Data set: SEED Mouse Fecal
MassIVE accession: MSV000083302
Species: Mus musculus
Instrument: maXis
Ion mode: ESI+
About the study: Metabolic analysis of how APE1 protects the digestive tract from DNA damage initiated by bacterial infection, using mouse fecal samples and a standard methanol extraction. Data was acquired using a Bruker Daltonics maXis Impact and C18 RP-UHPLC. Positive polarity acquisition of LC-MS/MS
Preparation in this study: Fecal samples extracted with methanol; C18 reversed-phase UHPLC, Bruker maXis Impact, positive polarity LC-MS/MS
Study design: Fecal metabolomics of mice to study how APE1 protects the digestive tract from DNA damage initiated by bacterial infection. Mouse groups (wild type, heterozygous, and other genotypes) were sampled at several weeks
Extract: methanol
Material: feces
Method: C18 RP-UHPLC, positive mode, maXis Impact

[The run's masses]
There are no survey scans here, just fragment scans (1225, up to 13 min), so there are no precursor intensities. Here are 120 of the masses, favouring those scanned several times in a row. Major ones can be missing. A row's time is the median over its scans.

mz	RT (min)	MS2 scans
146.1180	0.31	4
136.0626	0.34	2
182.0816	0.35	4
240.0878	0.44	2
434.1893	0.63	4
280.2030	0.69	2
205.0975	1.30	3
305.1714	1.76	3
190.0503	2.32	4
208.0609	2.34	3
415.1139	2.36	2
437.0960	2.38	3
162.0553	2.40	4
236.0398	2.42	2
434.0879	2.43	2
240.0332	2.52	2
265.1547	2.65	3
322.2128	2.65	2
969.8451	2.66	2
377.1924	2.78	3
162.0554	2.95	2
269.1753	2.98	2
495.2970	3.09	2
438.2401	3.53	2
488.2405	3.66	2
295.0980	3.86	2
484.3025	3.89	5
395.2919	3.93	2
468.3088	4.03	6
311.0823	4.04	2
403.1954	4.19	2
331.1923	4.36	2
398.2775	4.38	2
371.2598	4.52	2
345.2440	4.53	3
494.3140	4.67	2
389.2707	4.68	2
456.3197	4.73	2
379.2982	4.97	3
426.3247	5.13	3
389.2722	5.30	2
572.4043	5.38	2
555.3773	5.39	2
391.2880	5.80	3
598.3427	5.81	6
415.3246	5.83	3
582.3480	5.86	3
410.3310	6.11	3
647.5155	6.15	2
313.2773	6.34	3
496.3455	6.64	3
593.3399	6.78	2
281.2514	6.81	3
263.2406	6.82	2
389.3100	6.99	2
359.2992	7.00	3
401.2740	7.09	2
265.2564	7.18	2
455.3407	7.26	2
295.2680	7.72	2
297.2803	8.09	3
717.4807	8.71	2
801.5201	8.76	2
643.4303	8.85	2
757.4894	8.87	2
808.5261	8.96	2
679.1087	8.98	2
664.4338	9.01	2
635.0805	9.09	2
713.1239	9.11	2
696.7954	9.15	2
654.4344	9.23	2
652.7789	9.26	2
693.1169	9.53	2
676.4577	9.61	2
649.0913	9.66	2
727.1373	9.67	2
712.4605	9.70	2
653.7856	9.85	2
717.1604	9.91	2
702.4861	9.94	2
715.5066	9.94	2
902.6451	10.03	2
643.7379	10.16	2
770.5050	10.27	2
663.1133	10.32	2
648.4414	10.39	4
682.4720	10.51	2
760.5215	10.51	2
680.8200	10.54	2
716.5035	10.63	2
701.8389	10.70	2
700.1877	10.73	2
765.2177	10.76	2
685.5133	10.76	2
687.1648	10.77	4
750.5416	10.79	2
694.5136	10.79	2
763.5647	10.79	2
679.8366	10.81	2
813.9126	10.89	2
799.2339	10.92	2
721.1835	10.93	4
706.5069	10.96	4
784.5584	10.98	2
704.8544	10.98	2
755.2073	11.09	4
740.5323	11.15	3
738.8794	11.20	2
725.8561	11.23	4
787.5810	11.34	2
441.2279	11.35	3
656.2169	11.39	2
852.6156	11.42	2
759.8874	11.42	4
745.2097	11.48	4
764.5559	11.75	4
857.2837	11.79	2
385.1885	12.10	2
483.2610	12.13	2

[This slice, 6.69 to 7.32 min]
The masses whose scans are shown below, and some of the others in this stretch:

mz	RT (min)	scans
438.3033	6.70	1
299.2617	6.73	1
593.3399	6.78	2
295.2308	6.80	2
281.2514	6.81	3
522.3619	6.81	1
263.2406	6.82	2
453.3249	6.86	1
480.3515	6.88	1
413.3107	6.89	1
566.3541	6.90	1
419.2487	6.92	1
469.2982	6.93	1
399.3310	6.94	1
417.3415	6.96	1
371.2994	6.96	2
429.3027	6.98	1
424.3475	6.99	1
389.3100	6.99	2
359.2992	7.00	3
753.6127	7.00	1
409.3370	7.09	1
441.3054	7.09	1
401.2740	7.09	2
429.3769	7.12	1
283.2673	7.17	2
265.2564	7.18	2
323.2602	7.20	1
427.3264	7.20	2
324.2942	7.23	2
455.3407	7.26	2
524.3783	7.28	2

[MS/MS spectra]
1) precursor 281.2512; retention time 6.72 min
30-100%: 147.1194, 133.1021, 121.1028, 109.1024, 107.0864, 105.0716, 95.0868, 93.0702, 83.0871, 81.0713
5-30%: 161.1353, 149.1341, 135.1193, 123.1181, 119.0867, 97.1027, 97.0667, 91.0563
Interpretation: Tentatively the lipid FA 18:1;O (C18H34O3, [M+H-H2O]+). Confidence 0.56.
Peaks:
m/z 81.0713 C6H9+
m/z 83.0871 C6H11+ (C12H22O2 lost)
m/z 91.0563 C7H7+
m/z 93.0702 C7H9+ (C11H24O2 lost)
m/z 95.0868 C7H11+ (C11H22O2 lost)
m/z 97.0667 C6H9O+ (C12H24O lost)
m/z 97.1027 C7H13+ (C11H20O2 lost)
m/z 105.0716 C8H9+
m/z 107.0864 C8H11+ (C10H22O2 lost)
m/z 109.1024 C8H13+ (C10H20O2 lost)
m/z 119.0867 C9H11+
m/z 121.1028 C9H13+ (C9H20O2 lost)
m/z 123.1181 C9H15+ (C9H18O2 lost)
m/z 133.1021 C10H13+
m/z 135.1193 C10H15+ (C8H18O2 lost)
m/z 147.1194 C11H15+
m/z 149.1341 C11H17+ (C7H16O2 lost)

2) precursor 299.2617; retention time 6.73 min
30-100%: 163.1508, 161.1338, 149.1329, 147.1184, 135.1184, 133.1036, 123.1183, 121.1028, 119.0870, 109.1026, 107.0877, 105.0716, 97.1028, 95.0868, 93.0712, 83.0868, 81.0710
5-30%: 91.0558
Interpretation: Comes out with scan 1, and the two masses fit one molecule, C18H34O3, as [M+H-H2O]+ there and [M+H]+ here. Tentatively the lipid FA 18:1;O (C18H34O3, [M+H]+). Confidence 0.51.
Peaks:
m/z 81.0710 C6H9+
m/z 83.0868 C6H11+
m/z 91.0558 C7H7+
m/z 93.0712 C7H9+
m/z 95.0868 C7H11+
m/z 97.1028 C7H13+
m/z 105.0716 C8H9+
m/z 107.0877 C8H11+
m/z 109.1026 C8H13+ (C10H22O3 lost)
m/z 119.0870 C9H11+
m/z 121.1028 C9H13+
m/z 123.1183 C9H15+ (C9H20O3 lost)
m/z 133.1036 C10H13+
m/z 135.1184 C10H15+
m/z 147.1184 C11H15+
m/z 149.1329 C11H17+
m/z 161.1338 C12H17+
m/z 163.1508 C12H19+

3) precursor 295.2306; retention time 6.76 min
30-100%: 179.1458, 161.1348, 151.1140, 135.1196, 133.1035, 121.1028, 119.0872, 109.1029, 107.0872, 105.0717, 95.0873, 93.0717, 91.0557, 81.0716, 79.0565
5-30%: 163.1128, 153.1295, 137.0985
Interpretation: Likely formula C18H30O3 ([M+H]+, ion C18H31O3+). Confidence 0.81.
Peaks:
m/z 79.0565 C6H7+
m/z 81.0716 C6H9+
m/z 91.0557 C7H7+
m/z 93.0717 C7H9+
m/z 95.0873 C7H11+
m/z 105.0717 C8H9+ (C10H22O3 lost)
m/z 107.0872 C8H11+ (C10H20O3 lost)
m/z 109.1029 C8H13+ (C10H18O3 lost)
m/z 119.0872 C9H11+ (C9H20O3 lost)
m/z 121.1028 C9H13+ (C9H18O3 lost)
m/z 133.1035 C10H13+ (C8H18O3 lost)
m/z 137.0985 C9H13O+ (C9H18O2 lost)
m/z 151.1140 C10H15O+ (C8H16O2 lost)
m/z 153.1295 C10H17O+ (C8H14O2 lost)
m/z 161.1348 C12H17+ (C6H14O3 lost)
m/z 163.1128 C11H15O+ (C7H16O2 lost)
m/z 179.1458 C12H19O+ (C6H12O2 lost)

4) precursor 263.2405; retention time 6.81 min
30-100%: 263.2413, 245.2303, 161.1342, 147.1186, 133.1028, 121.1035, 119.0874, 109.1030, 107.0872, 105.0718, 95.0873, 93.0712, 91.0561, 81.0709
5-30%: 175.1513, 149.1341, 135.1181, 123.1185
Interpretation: Appears at about the same time as scan 1, and together they fit one molecule, C18H34O3, as [M+H-H2O]+ there and [M+H-2H2O]+ here. That would make the ion C18H31O+.
Peaks:
m/z 81.0709 C6H9+ (C12H22O lost)
m/z 91.0561 C7H7+ (C11H24O lost)
m/z 93.0712 C7H9+ (C11H22O lost)
m/z 95.0873 C7H11+ (C11H20O lost)
m/z 105.0718 C8H9+ (C10H22O lost)
m/z 107.0872 C8H11+ (C10H20O lost)
m/z 109.1030 C8H13+ (C10H18O lost)
m/z 119.0874 C9H11+ (C9H20O lost)
m/z 121.1035 C9H13+ (C9H18O lost)
m/z 123.1185 C9H15+ (C9H16O lost)
m/z 133.1028 C10H13+ (C8H18O lost)
m/z 135.1181 C10H15+ (C8H16O lost)
m/z 147.1186 C11H15+ (C7H16O lost)
m/z 149.1341 C11H17+ (C7H14O lost)
m/z 161.1342 C12H17+ (C6H14O lost)
m/z 245.2303 C18H29+ (H2O lost)
m/z 263.2413 C18H31O+ (precursor)

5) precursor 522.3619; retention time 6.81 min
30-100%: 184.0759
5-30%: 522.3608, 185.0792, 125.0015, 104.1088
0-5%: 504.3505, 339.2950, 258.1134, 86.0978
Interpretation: Ion formula C26H53NO7P+; adduct and structure open. Confidence 1.00. Likely class: Glycerophospholipids.
Peaks:
m/z 86.0978 C5H12N+
m/z 104.1088 C5H14NO+
m/z 125.0015 C2H6O4P+
m/z 504.3505 C26H51NO6P+ (H2O lost)
m/z 522.3608 C26H53NO7P+ (precursor)

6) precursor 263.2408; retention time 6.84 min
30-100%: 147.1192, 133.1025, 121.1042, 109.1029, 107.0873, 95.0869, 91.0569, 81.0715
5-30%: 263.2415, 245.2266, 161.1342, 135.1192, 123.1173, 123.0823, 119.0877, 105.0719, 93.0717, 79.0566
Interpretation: Elutes with scan 1, and together they fit one molecule, C18H34O3, as [M+H-H2O]+ there and [M+H-2H2O]+ here. So this ion is probably C18H31O+.
Peaks:
m/z 81.0715 C6H9+ (C12H22O lost)
m/z 93.0717 C7H9+ (C11H22O lost)
m/z 95.0869 C7H11+ (C11H20O lost)
m/z 105.0719 C8H9+ (C10H22O lost)
m/z 107.0873 C8H11+ (C10H20O lost)
m/z 109.1029 C8H13+ (C10H18O lost)
m/z 119.0877 C9H11+ (C9H20O lost)
m/z 123.0823 C8H11O+ (C10H20 lost)
m/z 123.1173 C9H15+ (C9H16O lost)
m/z 133.1025 C10H13+ (C8H18O lost)
m/z 135.1192 C10H15+ (C8H16O lost)
m/z 147.1192 C11H15+ (C7H16O lost)
m/z 161.1342 C12H17+ (C6H14O lost)
m/z 245.2266 C18H29+ (H2O lost)
m/z 263.2415 C18H31O+ (precursor)

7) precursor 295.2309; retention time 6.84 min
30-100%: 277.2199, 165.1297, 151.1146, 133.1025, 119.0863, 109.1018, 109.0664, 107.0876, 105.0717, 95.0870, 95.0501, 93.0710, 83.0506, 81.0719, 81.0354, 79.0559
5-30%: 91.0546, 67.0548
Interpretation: Tentatively the lipid FA 18:3;O (C18H30O3, [M+H]+). Confidence 0.70.
Peaks:
m/z 67.0548 C5H7+
m/z 79.0559 C6H7+
m/z 81.0354 C5H5O+
m/z 81.0719 C6H9+
m/z 83.0506 C5H7O+
m/z 91.0546 C7H7+
m/z 93.0710 C7H9+
m/z 95.0501 C6H7O+
m/z 95.0870 C7H11+
m/z 105.0717 C8H9+ (C10H22O3 lost)
m/z 107.0876 C8H11+ (C10H20O3 lost)
m/z 109.0664 C7H9O+ (C11H22O2 lost)
m/z 109.1018 C8H13+ (C10H18O3 lost)
m/z 119.0863 C9H11+ (C9H20O3 lost)
m/z 133.1025 C10H13+ (C8H18O3 lost)
m/z 165.1297 C11H17O+ (C7H14O2 lost)
m/z 277.2199 C18H29O2+ (H2O lost)

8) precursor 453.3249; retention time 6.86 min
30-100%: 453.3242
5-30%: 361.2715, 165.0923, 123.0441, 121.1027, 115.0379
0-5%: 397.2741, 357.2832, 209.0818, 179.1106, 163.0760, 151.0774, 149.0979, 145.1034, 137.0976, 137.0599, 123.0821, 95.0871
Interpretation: Ion formula probably C24H46NaO6+. This scan alone may not settle the call. Confidence 0.77.
Peaks:
m/z 95.0871 C7H11+
m/z 121.1027 C9H13+
m/z 123.0821 C8H11O+
m/z 137.0976 C9H13O+
m/z 145.1034 C11H13+
m/z 149.0979 C10H13O+
m/z 151.0774 C9H11O2+
m/z 163.0760 C10H11O2+
m/z 165.0923 C10H13O2+
m/z 357.2832 C24H37O2+
m/z 361.2715 C21H38NaO3+ (C3H8O3 lost)
m/z 453.3242 C24H46NaO6+ (precursor)
Structure candidates for C24H46O6 [M+Na]+, most likely first:
Sorbitan stearate, CCCCCCCCCCCCCCCCCC(=O)OCC(O)C1OCC(O)C1O: 0.20
other: 0.80

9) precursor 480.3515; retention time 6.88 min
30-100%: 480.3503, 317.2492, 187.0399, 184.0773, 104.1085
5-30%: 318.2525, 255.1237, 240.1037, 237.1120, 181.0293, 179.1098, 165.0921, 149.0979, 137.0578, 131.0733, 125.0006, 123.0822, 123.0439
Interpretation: Tentatively the lipid LPC O-16:1 (C24H50NO6P, [M+H]+). This scan alone may not settle the call. Confidence 0.67.
Peaks:
m/z 104.1085 C5H14NO+
m/z 123.0439 C7H7O2+
m/z 123.0822 C8H11O+
m/z 125.0006 C2H6O4P+
m/z 149.0979 C10H13O+
m/z 165.0921 C10H13O2+
m/z 179.1098 C11H15O2+
m/z 317.2492 C21H33O2+
m/z 480.3503 C24H51NO6P+ (precursor)

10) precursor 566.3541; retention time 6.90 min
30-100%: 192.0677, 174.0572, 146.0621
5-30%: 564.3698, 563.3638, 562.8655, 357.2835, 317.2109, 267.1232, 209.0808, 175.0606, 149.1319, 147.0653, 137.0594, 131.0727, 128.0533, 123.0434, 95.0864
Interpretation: Likely formula C34H47NO6 ([M+H]+, ion C34H48NO6+). This scan alone may not settle the call. Confidence 0.81.
Peaks:
m/z 95.0864 C7H11+
m/z 123.0434 C7H7O2+
m/z 131.0727 C6H11O3+
m/z 137.0594 C8H9O2+
m/z 146.0621 C9H8NO+
m/z 149.1319 C11H17+
m/z 174.0572 C10H8NO2+
m/z 192.0677 C10H10NO3+
m/z 209.0808 C11H13O4+
m/z 267.1232 C14H19O5+
m/z 317.2109 C20H29O3+
m/z 357.2835 C24H37O2+
Structure candidates for C34H47NO6 [M+H]+, most likely first:
CC(CCC(=O)O)C1CCC2C3C(O)CC4CC(OC(=O)CC5C(=O)Nc6ccccc65)CCC4(C)C3CCC12C (in silico): 0.12
CC(CCC(=O)O)C1CCC2C3CC(O)C4CC(OC(=O)CC5C(=O)Nc6ccccc65)CCC4(C)C3CCC12C (in silico): 0.04
other: 0.84

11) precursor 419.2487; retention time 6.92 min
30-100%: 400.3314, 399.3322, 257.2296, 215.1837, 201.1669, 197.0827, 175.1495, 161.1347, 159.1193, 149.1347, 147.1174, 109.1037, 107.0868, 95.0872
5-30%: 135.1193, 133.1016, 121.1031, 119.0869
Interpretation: Ion formula probably C24H35O6+. Confidence 0.88.
Peaks:
m/z 95.0872 C7H11+
m/z 107.0868 C8H11+
m/z 109.1037 C8H13+
m/z 119.0869 C9H11+
m/z 121.1031 C9H13+
m/z 133.1016 C10H13+
m/z 135.1193 C10H15+
m/z 147.1174 C11H15+
m/z 149.1347 C11H17+
m/z 159.1193 C12H15+
m/z 161.1347 C12H17+
m/z 175.1495 C13H19+
m/z 197.0827 C10H13O4+
m/z 201.1669 C15H21+
m/z 257.2296 C19H29+ (C5H6O6 lost)

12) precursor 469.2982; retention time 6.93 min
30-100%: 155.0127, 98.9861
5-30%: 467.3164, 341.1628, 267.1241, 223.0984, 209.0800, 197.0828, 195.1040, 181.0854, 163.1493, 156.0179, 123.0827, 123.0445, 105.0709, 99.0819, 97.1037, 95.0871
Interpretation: Ion formula probably C22H46O8P+.

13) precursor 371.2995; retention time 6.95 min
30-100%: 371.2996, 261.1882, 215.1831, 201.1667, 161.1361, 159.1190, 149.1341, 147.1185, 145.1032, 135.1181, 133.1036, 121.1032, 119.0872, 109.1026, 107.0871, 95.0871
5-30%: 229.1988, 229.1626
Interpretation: Ion formula probably C25H39O2+. This scan alone may not settle the call. Confidence 0.86.
Peaks:
m/z 95.0871 C7H11+
m/z 107.0871 C8H11+
m/z 109.1026 C8H13+
m/z 119.0872 C9H11+
m/z 121.1032 C9H13+
m/z 133.1036 C10H13+
m/z 135.1181 C10H15+
m/z 145.1032 C11H13+
m/z 147.1185 C11H15+
m/z 149.1341 C11H17+
m/z 159.1190 C12H15+
m/z 201.1667 C15H21+ (C10H18O2 lost)
m/z 215.1831 C16H23+ (C9H16O2 lost)
m/z 229.1626 C16H21O+ (C9H18O lost)
m/z 229.1988 C17H25+ (C8H14O2 lost)
m/z 261.1882 C17H25O2+ (C8H14 lost)
m/z 371.2996 C25H39O2+ (precursor)
Structure candidates, most likely first:
COC(=O)CCC(C)C1CCC2C3CCC4C=CCCC4(C)C3CC(O)C12C as [M+H-H2O]+: 0.16
BIDD:PXR0105, COC(=O)CCC(C)C1CCC2C3CCC4CC(=O)CCC4(C)C3CCC12C as [M+H-H2O]+: 0.07
COC(=O)CCC(C)C1CCC2C3CCC4C=CCCC4(C)C3C=CC12C as [M+H]+: 0.04
COC1CC2C(CCC3CC(O)CCC32C)C2CCC(C(C)CCC(=O)O)C12C as [M+H-2H2O]+: 0.04
COC1CCC2(C)C(C1)CC(O)C1C2CCC2(C)C(C(C)CCC(=O)O)CCC12 as [M+H-2H2O]+: 0.03
other: 0.66

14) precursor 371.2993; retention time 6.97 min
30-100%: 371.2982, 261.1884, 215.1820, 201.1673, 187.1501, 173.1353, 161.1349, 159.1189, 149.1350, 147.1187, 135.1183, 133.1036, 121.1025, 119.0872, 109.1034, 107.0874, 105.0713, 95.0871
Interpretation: Likely formula C25H42O4 ([M+H-2H2O]+, ion C25H39O2+). This scan alone may not settle the call. Confidence 0.73.
Peaks:
m/z 95.0871 C7H11+
m/z 105.0713 C8H9+
m/z 107.0874 C8H11+
m/z 109.1034 C8H13+
m/z 119.0872 C9H11+
m/z 121.1025 C9H13+
m/z 133.1036 C10H13+
m/z 135.1183 C10H15+
m/z 147.1187 C11H15+
m/z 149.1350 C11H17+
m/z 159.1189 C12H15+
m/z 161.1349 C12H17+
m/z 173.1353 C13H17+ (C12H22O2 lost)
m/z 187.1501 C14H19+ (C11H20O2 lost)
m/z 201.1673 C15H21+ (C10H18O2 lost)
m/z 215.1820 C16H23+ (C9H16O2 lost)
m/z 261.1884 C17H25O2+ (C8H14 lost)
m/z 371.2982 C25H39O2+ (precursor)
Structure candidates, most likely first:
COC(=O)CCC(C)C1CCC2C3CCC4C=CCCC4(C)C3CC(O)C12C as [M+H-H2O]+: 0.16
BIDD:PXR0105, COC(=O)CCC(C)C1CCC2C3CCC4CC(=O)CCC4(C)C3CCC12C as [M+H-H2O]+: 0.07
COC(=O)CCC(C)C1CCC2C3CCC4C=CCCC4(C)C3C=CC12C as [M+H]+: 0.04
COC1CC2C(CCC3CC(O)CCC32C)C2CCC(C(C)CCC(=O)O)C12C as [M+H-2H2O]+: 0.04
COC1CCC2(C)C(C1)CC(O)C1C2CCC2(C)C(C(C)CCC(=O)O)CCC12 as [M+H-2H2O]+: 0.03
other: 0.66

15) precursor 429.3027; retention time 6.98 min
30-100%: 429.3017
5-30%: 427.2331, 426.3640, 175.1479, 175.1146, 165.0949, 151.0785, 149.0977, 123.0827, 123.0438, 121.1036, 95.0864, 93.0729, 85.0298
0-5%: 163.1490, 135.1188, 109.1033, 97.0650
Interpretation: [M+Na]+ of C25H42O4; a weak lead is Methyl Deoxycholate, COC(=O)CCC(C)C1CCC2C3CCC4CC(O)CCC4(C)C3CC(O)C12C or something close to it. This ion alone may not settle the call. Confidence 0.59.
Peaks:
m/z 85.0298 C4H5O2+
m/z 95.0864 C7H11+
m/z 97.0650 C6H9O+
m/z 109.1033 C8H13+
m/z 121.1036 C9H13+
m/z 123.0827 C8H11O+
m/z 135.1188 C10H15+
m/z 149.0977 C10H13O+
m/z 163.1490 C12H19+
m/z 175.1146 C12H15O+
m/z 429.3017 C25H42NaO4+ (precursor)

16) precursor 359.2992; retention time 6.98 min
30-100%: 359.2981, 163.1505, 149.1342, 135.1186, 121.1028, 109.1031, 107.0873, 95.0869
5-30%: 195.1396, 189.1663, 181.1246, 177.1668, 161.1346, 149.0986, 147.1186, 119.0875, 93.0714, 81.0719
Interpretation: Tentatively Lithocholic acid, CC(CCC(=O)O)C1CCC2C3CCC4CC(O)CCC4(C)C3CCC12C (C24H40O3, [M+H-H2O]+). Confidence 0.60. Likely class: Steroids and steroid derivatives.
Peaks:
m/z 81.0719 C6H9+
m/z 93.0714 C7H9+
m/z 95.0869 C7H11+
m/z 107.0873 C8H11+
m/z 109.1031 C8H13+
m/z 119.0875 C9H11+
m/z 121.1028 C9H13+
m/z 135.1186 C10H15+
m/z 147.1186 C11H15+
m/z 149.0986 C10H13O+
m/z 149.1342 C11H17+
m/z 161.1346 C12H17+ (C12H22O2 lost)
m/z 163.1505 C12H19+ (C12H20O2 lost)
m/z 177.1668 C13H21+ (C11H18O2 lost)
m/z 181.1246 C11H17O2+ (C13H22 lost)
m/z 189.1663 C14H21+ (C10H18O2 lost)
m/z 195.1396 C12H19O2+ (C12H20 lost)
m/z 359.2981 C24H39O2+ (precursor)
Structure candidates for C24H40O3 [M+H-H2O]+, most likely first:
Lithocholic acid, CC(CCC(=O)O)C1CCC2C3CCC4CC(O)CCC4(C)C3CCC12C: 0.60
CC(CCC(=O)O)C1CCC2C3CCC4CCCC(O)C4(C)C3CCC12C: 0.04
7alpha-Hydroxy-5beta-cholan-24-oic Acid, CC(CCC(=O)O)C1CCC2C3C(O)CC4CCCCC4(C)C3CCC12C: 0.03
other: 0.33

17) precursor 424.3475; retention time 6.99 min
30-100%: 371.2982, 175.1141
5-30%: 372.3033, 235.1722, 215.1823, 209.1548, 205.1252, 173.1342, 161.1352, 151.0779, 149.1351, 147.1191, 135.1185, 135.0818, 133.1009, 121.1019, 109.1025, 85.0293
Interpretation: Comes out with scan 15, and together they fit one molecule, C25H42O4, as [M+Na]+ there and [M+NH4]+ here. [M+NH4]+ of C25H42O4; probably Methyl Deoxycholate, COC(=O)CCC(C)C1CCC2C3CCC4CC(O)CCC4(C)C3CC(O)C12C or a near isomer. Confidence 0.74. Likely class: Steroids and steroid derivatives. This scan alone may not settle the call.
Peaks:
m/z 85.0293 C4H5O2+
m/z 109.1025 C8H13+
m/z 121.1019 C9H13+
m/z 133.1009 C10H13+
m/z 135.0818 C9H11O+
m/z 135.1185 C10H15+
m/z 147.1191 C11H15+
m/z 149.1351 C11H17+
m/z 151.0779 C9H11O2+
m/z 161.1352 C12H17+
m/z 173.1342 C13H17+
m/z 175.1141 C12H15O+
m/z 205.1252 C13H17O2+
m/z 209.1548 C13H21O2+
m/z 215.1823 C16H23+
m/z 235.1722 C15H23O2+ (C10H23NO2 lost)
m/z 371.2982 C25H39O2+ (2 H2O + NH3 lost)
Structure candidates for C25H42O4 [M+NH4]+, most likely first:
Methyl Deoxycholate, COC(=O)CCC(C)C1CCC2C3CCC4CC(O)CCC4(C)C3CC(O)C12C: 0.31
COC(=O)CCC(C)C1CCC2C3C(O)CC4CC(O)CCC4(C)C3CCC12C: 0.06
COC(=O)CCC(C)C1CCC2C3CC(O)C4CC(O)CCC4(C)C3CCC12C: 0.03
COC(=O)CCC(C)C1CCC2C3CCC4CC(O)CCC4(C)C3C(O)CC12C: 0.03
other: 0.57

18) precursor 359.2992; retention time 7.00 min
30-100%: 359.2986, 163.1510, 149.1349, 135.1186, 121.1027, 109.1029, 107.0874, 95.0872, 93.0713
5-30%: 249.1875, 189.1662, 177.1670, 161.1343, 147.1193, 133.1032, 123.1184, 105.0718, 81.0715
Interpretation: Tentatively Lithocholic acid, CC(CCC(=O)O)C1CCC2C3CCC4CC(O)CCC4(C)C3CCC12C (C24H40O3, [M+H-H2O]+). Confidence 0.60. Likely class: Steroids and steroid derivatives.
Peaks:
m/z 81.0715 C6H9+
m/z 93.0713 C7H9+
m/z 95.0872 C7H11+
m/z 105.0718 C8H9+
m/z 107.0874 C8H11+
m/z 109.1029 C8H13+
m/z 121.1027 C9H13+
m/z 123.1184 C9H15+
m/z 133.1032 C10H13+
m/z 135.1186 C10H15+
m/z 147.1193 C11H15+
m/z 149.1349 C11H17+
m/z 161.1343 C12H17+ (C12H22O2 lost)
m/z 163.1510 C12H19+ (C12H20O2 lost)
m/z 189.1662 C14H21+ (C10H18O2 lost)
m/z 249.1875 C16H25O2+ (C8H14 lost)
m/z 359.2986 C24H39O2+ (precursor)
Structure candidates for C24H40O3 [M+H-H2O]+, most likely first:
Lithocholic acid, CC(CCC(=O)O)C1CCC2C3CCC4CC(O)CCC4(C)C3CCC12C: 0.60
CC(CCC(=O)O)C1CCC2C3CCC4CCCC(O)C4(C)C3CCC12C: 0.04
7alpha-Hydroxy-5beta-cholan-24-oic Acid, CC(CCC(=O)O)C1CCC2C3C(O)CC4CCCCC4(C)C3CCC12C: 0.03
other: 0.33

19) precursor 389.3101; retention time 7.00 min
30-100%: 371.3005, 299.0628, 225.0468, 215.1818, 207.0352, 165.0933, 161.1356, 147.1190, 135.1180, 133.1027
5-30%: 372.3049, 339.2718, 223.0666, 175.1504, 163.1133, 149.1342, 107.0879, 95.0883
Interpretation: Comes out with scan 17, and together they fit one molecule, C25H42O4, as [M+NH4]+ there and [M+H-H2O]+ here. The ion is then C25H41O3+.
Peaks:
m/z 107.0879 C8H11+
m/z 133.1027 C10H13+
m/z 135.1180 C10H15+
m/z 147.1190 C11H15+
m/z 149.1342 C11H17+
m/z 163.1133 C11H15O+
m/z 165.0933 C10H13O2+
m/z 175.1504 C13H19+
m/z 215.1818 C16H23+ (C9H18O3 lost)
m/z 339.2718 C24H35O+
m/z 371.3005 C25H39O2+ (H2O lost)

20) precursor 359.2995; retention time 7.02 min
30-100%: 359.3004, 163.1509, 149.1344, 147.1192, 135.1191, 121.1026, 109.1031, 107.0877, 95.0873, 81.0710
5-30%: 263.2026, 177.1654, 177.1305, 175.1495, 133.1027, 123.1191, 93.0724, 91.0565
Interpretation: Tentatively Lithocholic acid, CC(CCC(=O)O)C1CCC2C3CCC4CC(O)CCC4(C)C3CCC12C (C24H40O3, [M+H-H2O]+). Confidence 0.59. Likely class: Steroids and steroid derivatives.
Peaks:
m/z 81.0710 C6H9+
m/z 91.0565 C7H7+
m/z 95.0873 C7H11+
m/z 107.0877 C8H11+
m/z 109.1031 C8H13+
m/z 121.1026 C9H13+
m/z 123.1191 C9H15+
m/z 133.1027 C10H13+
m/z 135.1191 C10H15+
m/z 147.1192 C11H15+
m/z 149.1344 C11H17+
m/z 163.1509 C12H19+ (C12H20O2 lost)
m/z 175.1495 C13H19+ (C11H20O2 lost)
m/z 177.1305 C12H17O+ (C12H22O lost)
m/z 177.1654 C13H21+ (C11H18O2 lost)
m/z 263.2026 C17H27O2+ (C7H12 lost)
m/z 359.3004 C24H39O2+ (precursor)
Structure candidates for C24H40O3 [M+H-H2O]+, most likely first:
Lithocholic acid, CC(CCC(=O)O)C1CCC2C3CCC4CC(O)CCC4(C)C3CCC12C: 0.59
CC(CCC(=O)O)C1CCC2C3CCC4CCCC(O)C4(C)C3CCC12C: 0.04
7alpha-Hydroxy-5beta-cholan-24-oic Acid, CC(CCC(=O)O)C1CCC2C3C(O)CC4CCCCC4(C)C3CCC12C: 0.03
other: 0.34

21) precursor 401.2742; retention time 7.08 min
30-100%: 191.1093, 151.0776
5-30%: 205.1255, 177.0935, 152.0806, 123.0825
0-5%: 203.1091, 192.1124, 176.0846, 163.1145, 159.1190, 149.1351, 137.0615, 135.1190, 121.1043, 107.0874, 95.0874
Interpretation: Tentatively 11'-carboxy-gamma-tocotrienol, CC(=CCCC1(C)CCc2cc(O)c(C)c(C)c2O1)CCC=C(C)CCC(=O)O (C25H36O4, [M+H]+). Confidence 0.57.
Peaks:
m/z 95.0874 C7H11+
m/z 123.0825 C8H11O+
m/z 135.1190 C10H15+
m/z 151.0776 C9H11O2+
m/z 177.0935 C11H13O2+
m/z 191.1093 C12H15O2+
m/z 205.1255 C13H17O2+ (C12H20O2 lost)
Structure candidates for C25H36O4 [M+H]+, most likely first:
11'-carboxy-gamma-tocotrienol, CC(=CCCC1(C)CCc2cc(O)c(C)c(C)c2O1)CCC=C(C)CCC(=O)O: 0.57
other: 0.43

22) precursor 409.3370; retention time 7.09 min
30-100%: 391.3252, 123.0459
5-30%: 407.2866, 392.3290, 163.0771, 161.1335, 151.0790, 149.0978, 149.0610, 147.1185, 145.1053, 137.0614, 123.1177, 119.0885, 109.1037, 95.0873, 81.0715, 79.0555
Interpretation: Ion formula probably C25H45O4+. This scan alone may not settle the call. Confidence 0.83.
Peaks:
m/z 79.0555 C6H7+
m/z 81.0715 C6H9+
m/z 95.0873 C7H11+
m/z 109.1037 C8H13+
m/z 123.0459 C7H7O2+
m/z 123.1177 C9H15+
m/z 137.0614 C8H9O2+
m/z 147.1185 C11H15+
m/z 149.0610 C9H9O2+
m/z 149.0978 C10H13O+
m/z 161.1335 C12H17+
m/z 163.0771 C10H11O2+
m/z 391.3252 C25H43O3+ (H2O lost)

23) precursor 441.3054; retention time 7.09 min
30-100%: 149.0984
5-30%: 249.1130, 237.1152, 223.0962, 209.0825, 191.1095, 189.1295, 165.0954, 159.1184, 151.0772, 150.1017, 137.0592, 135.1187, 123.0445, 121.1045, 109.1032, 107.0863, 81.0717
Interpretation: Ion formula probably C28H41O4+. This scan alone may not settle the call. Confidence 0.85.
Peaks:
m/z 81.0717 C6H9+
m/z 107.0863 C8H11+
m/z 109.1032 C8H13+
m/z 123.0445 C7H7O2+
m/z 135.1187 C10H15+
m/z 137.0592 C8H9O2+
m/z 149.0984 C10H13O+
m/z 151.0772 C9H11O2+
m/z 159.1184 C12H15+
m/z 189.1295 C13H17O+
m/z 191.1095 C12H15O2+
m/z 209.0825 C11H13O4+
m/z 223.0962 C12H15O4+
m/z 237.1152 C13H17O4+
m/z 249.1130 C14H17O4+ (C14H24 lost)
Structure candidates for C28H40O4 [M+H]+, most likely first:
CC(=O)C1=C(O)C2(CC=C(C)C)CC(CC=C(C)C)C(C)(C)C(CC=C(C)C)(C1=O)C2=O: 0.05
CC(C)=CCCC(C)=CCC1(CC=C(C)C)C(=O)C(CC=C(C)C)=C(O)C(C(=O)O)=C1C: 0.03
CC(C)=CCC(=O)C1=C(O)C2(C)CC(CC=C(C)C)C(C)(C)C(CC=C(C)C)(C1=O)C2=O: 0.03
other: 0.89

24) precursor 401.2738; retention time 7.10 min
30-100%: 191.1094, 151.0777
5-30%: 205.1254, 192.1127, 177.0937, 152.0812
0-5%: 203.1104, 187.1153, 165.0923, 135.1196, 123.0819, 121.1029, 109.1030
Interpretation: Tentatively 11'-carboxy-gamma-tocotrienol, CC(=CCCC1(C)CCc2cc(O)c(C)c(C)c2O1)CCC=C(C)CCC(=O)O (C25H36O4, [M+H]+). Confidence 0.57.
Peaks:
m/z 123.0819 C8H11O+
m/z 151.0777 C9H11O2+
m/z 177.0937 C11H13O2+
m/z 191.1094 C12H15O2+
m/z 205.1254 C13H17O2+ (C12H20O2 lost)
Structure candidates for C25H36O4 [M+H]+, most likely first:
11'-carboxy-gamma-tocotrienol, CC(=CCCC1(C)CCc2cc(O)c(C)c(C)c2O1)CCC=C(C)CCC(=O)O: 0.57
other: 0.43

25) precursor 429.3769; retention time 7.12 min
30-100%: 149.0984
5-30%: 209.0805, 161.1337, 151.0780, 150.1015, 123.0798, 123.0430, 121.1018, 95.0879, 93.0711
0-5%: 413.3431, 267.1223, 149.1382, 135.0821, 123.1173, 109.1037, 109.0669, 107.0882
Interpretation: Ion formula C29H49O2+; adduct and structure open. This scan alone may not settle the call. Confidence 0.92.
Peaks:
m/z 93.0711 C7H9+
m/z 95.0879 C7H11+
m/z 109.1037 C8H13+
m/z 121.1018 C9H13+
m/z 123.0430 C7H7O2+
m/z 123.0798 C8H11O+
m/z 135.0821 C9H11O+
m/z 149.0984 C10H13O+
m/z 151.0780 C9H11O2+
m/z 161.1337 C12H17+

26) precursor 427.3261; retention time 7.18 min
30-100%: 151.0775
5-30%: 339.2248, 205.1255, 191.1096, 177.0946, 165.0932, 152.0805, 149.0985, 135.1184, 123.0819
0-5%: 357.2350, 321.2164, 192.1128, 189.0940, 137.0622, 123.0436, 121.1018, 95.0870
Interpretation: Ion formula probably C28H43O3+. Confidence 0.82. Likely class: Prenol lipids.
Peaks:
m/z 123.0819 C8H11O+
m/z 135.1184 C10H15+
m/z 137.0622 C8H9O2+
m/z 149.0985 C10H13O+
m/z 151.0775 C9H11O2+
m/z 165.0932 C10H13O2+
m/z 191.1096 C12H15O2+
m/z 205.1255 C13H17O2+
Structure candidates for C28H42O3 [M+H]+, most likely first:
13'-Hydroxy-gamma-tocotrienol, CC(=CCCC(C)=CCCC(C)=CCCC1(C)CCc2cc(O)c(C)c(C)c2O1)CO: 0.30
other: 0.70

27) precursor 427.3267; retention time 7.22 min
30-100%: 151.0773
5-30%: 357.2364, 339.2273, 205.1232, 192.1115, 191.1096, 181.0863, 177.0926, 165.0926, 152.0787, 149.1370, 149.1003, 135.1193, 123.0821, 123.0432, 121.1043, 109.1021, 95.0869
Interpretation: Ion formula probably C28H43O3+. Confidence 0.82. Likely class: Prenol lipids.
Peaks:
m/z 95.0869 C7H11+
m/z 109.1021 C8H13+
m/z 123.0432 C7H7O2+
m/z 123.0821 C8H11O+
m/z 135.1193 C10H15+
m/z 151.0773 C9H11O2+
m/z 165.0926 C10H13O2+
m/z 177.0926 C11H13O2+
m/z 181.0863 C10H13O3+
m/z 191.1096 C12H15O2+
m/z 205.1232 C13H17O2+
Structure candidates for C28H42O3 [M+H]+, most likely first:
13'-Hydroxy-gamma-tocotrienol, CC(=CCCC(C)=CCCC(C)=CCCC1(C)CCc2cc(O)c(C)c(C)c2O1)CO: 0.29
other: 0.71

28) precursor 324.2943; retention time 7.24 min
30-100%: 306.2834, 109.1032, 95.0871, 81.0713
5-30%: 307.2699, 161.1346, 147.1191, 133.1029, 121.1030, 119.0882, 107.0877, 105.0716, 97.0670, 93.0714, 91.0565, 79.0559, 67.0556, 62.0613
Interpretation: Ion formula probably C20H38NO2+. Confidence 0.80.
Peaks:
m/z 67.0556 C5H7+
m/z 79.0559 C6H7+
m/z 81.0713 C6H9+
m/z 91.0565 C7H7+
m/z 93.0714 C7H9+
m/z 95.0871 C7H11+
m/z 97.0670 C6H9O+
m/z 105.0716 C8H9+
m/z 107.0877 C8H11+
m/z 109.1032 C8H13+
m/z 121.1030 C9H13+
m/z 133.1029 C10H13+
m/z 147.1191 C11H15+
m/z 161.1346 C12H17+
m/z 306.2834 C20H36NO+ (H2O lost)

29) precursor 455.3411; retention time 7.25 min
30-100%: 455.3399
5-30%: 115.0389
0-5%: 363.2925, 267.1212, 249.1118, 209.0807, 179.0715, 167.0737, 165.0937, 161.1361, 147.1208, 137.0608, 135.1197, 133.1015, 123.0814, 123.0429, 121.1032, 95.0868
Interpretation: Ion formula probably C24H48NaO6+. This scan alone may not settle the call. Confidence 0.75.
Peaks:
m/z 95.0868 C7H11+
m/z 121.1032 C9H13+
m/z 123.0814 C8H11O+
m/z 137.0608 C8H9O2+
m/z 165.0937 C10H13O2+
m/z 455.3399 C24H48NaO6+ (precursor)

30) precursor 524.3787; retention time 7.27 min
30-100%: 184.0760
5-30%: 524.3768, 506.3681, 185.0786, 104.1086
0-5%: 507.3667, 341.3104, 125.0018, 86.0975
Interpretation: Ion formula C26H55NO7P+; adduct and structure open. Confidence 0.95. Likely class: Glycerophospholipids. This scan alone may not settle the call.
Peaks:
m/z 104.1086 C5H14NO+
m/z 125.0018 C2H6O4P+
m/z 506.3681 C26H53NO6P+ (H2O lost)
m/z 524.3768 C26H55NO7P+ (precursor)

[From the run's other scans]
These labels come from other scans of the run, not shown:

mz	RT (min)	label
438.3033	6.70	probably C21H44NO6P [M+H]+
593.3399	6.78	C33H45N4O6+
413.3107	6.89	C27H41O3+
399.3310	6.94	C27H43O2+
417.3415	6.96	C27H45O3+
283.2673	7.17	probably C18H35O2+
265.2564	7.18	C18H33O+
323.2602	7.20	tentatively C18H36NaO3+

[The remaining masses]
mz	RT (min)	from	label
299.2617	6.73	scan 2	tentatively FA 18:1;O, C18H34O3 [M+H]+
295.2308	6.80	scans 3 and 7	tentatively FA 18:3;O, C18H30O3 [M+H]+
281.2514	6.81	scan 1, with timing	probably [M+H-H2O]+ of the molecule that gives 299.2617 (tentatively FA 18:1;O)
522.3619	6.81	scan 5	C26H53NO7P+
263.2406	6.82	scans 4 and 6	C18H31O+
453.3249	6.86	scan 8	tentatively C24H46NaO6+
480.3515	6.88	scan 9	tentatively LPC O-16:1, C24H50NO6P [M+H]+
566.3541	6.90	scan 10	probably C34H47NO6 [M+H]+
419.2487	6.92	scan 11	tentatively C24H35O6+
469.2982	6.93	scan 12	tentatively C22H46O8P+
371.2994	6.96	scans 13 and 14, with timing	probably [M+H-2H2O]+ of the molecule that gives 424.3475 (likely Methyl Deoxycholate or an isomer)
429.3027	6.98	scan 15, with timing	probably [M+Na]+ of the molecule that gives 424.3475 (likely Methyl Deoxycholate or an isomer)
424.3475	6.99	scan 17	likely Methyl Deoxycholate or an isomer, C25H42O4 [M+NH4]+
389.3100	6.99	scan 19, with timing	probably [M+H-H2O]+ of the molecule that gives 424.3475 (likely Methyl Deoxycholate or an isomer)
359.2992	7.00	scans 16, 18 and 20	tentatively Lithocholic acid, C24H40O3 [M+H-H2O]+
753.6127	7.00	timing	probably [2M+H]+ of the molecule that gives 359.2992 (tentatively Lithocholic acid)
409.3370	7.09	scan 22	tentatively C25H45O4+
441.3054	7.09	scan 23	tentatively C28H41O4+
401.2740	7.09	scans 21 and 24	tentatively 11'-carboxy-gamma-tocotrienol, C25H36O4 [M+H]+
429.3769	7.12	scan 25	probably C29H49O2+
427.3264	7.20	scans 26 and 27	tentatively C28H43O3+
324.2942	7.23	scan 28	tentatively C20H38NO2+
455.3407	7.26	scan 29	tentatively C24H48NaO6+
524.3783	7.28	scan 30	probably C26H55NO7P+

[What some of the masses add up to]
- At 6.73 min, 2 masses probably come from one molecule, tentatively FA 18:1;O (C18H34O3): 299.2617 [M+H]+ and 281.2514 [M+H-H2O]+.
- At 6.99 min, 4 masses probably come from one molecule, likely Methyl Deoxycholate or an isomer (C25H42O4): 424.3475 [M+NH4]+, 429.3027 [M+Na]+, 389.3100 [M+H-H2O]+ and 371.2994 [M+H-2H2O]+.
- At 7.00 min, 2 masses probably come from one molecule, tentatively Lithocholic acid (C24H40O3): 359.2992 [M+H-H2O]+ and 753.6127 [2M+H]+.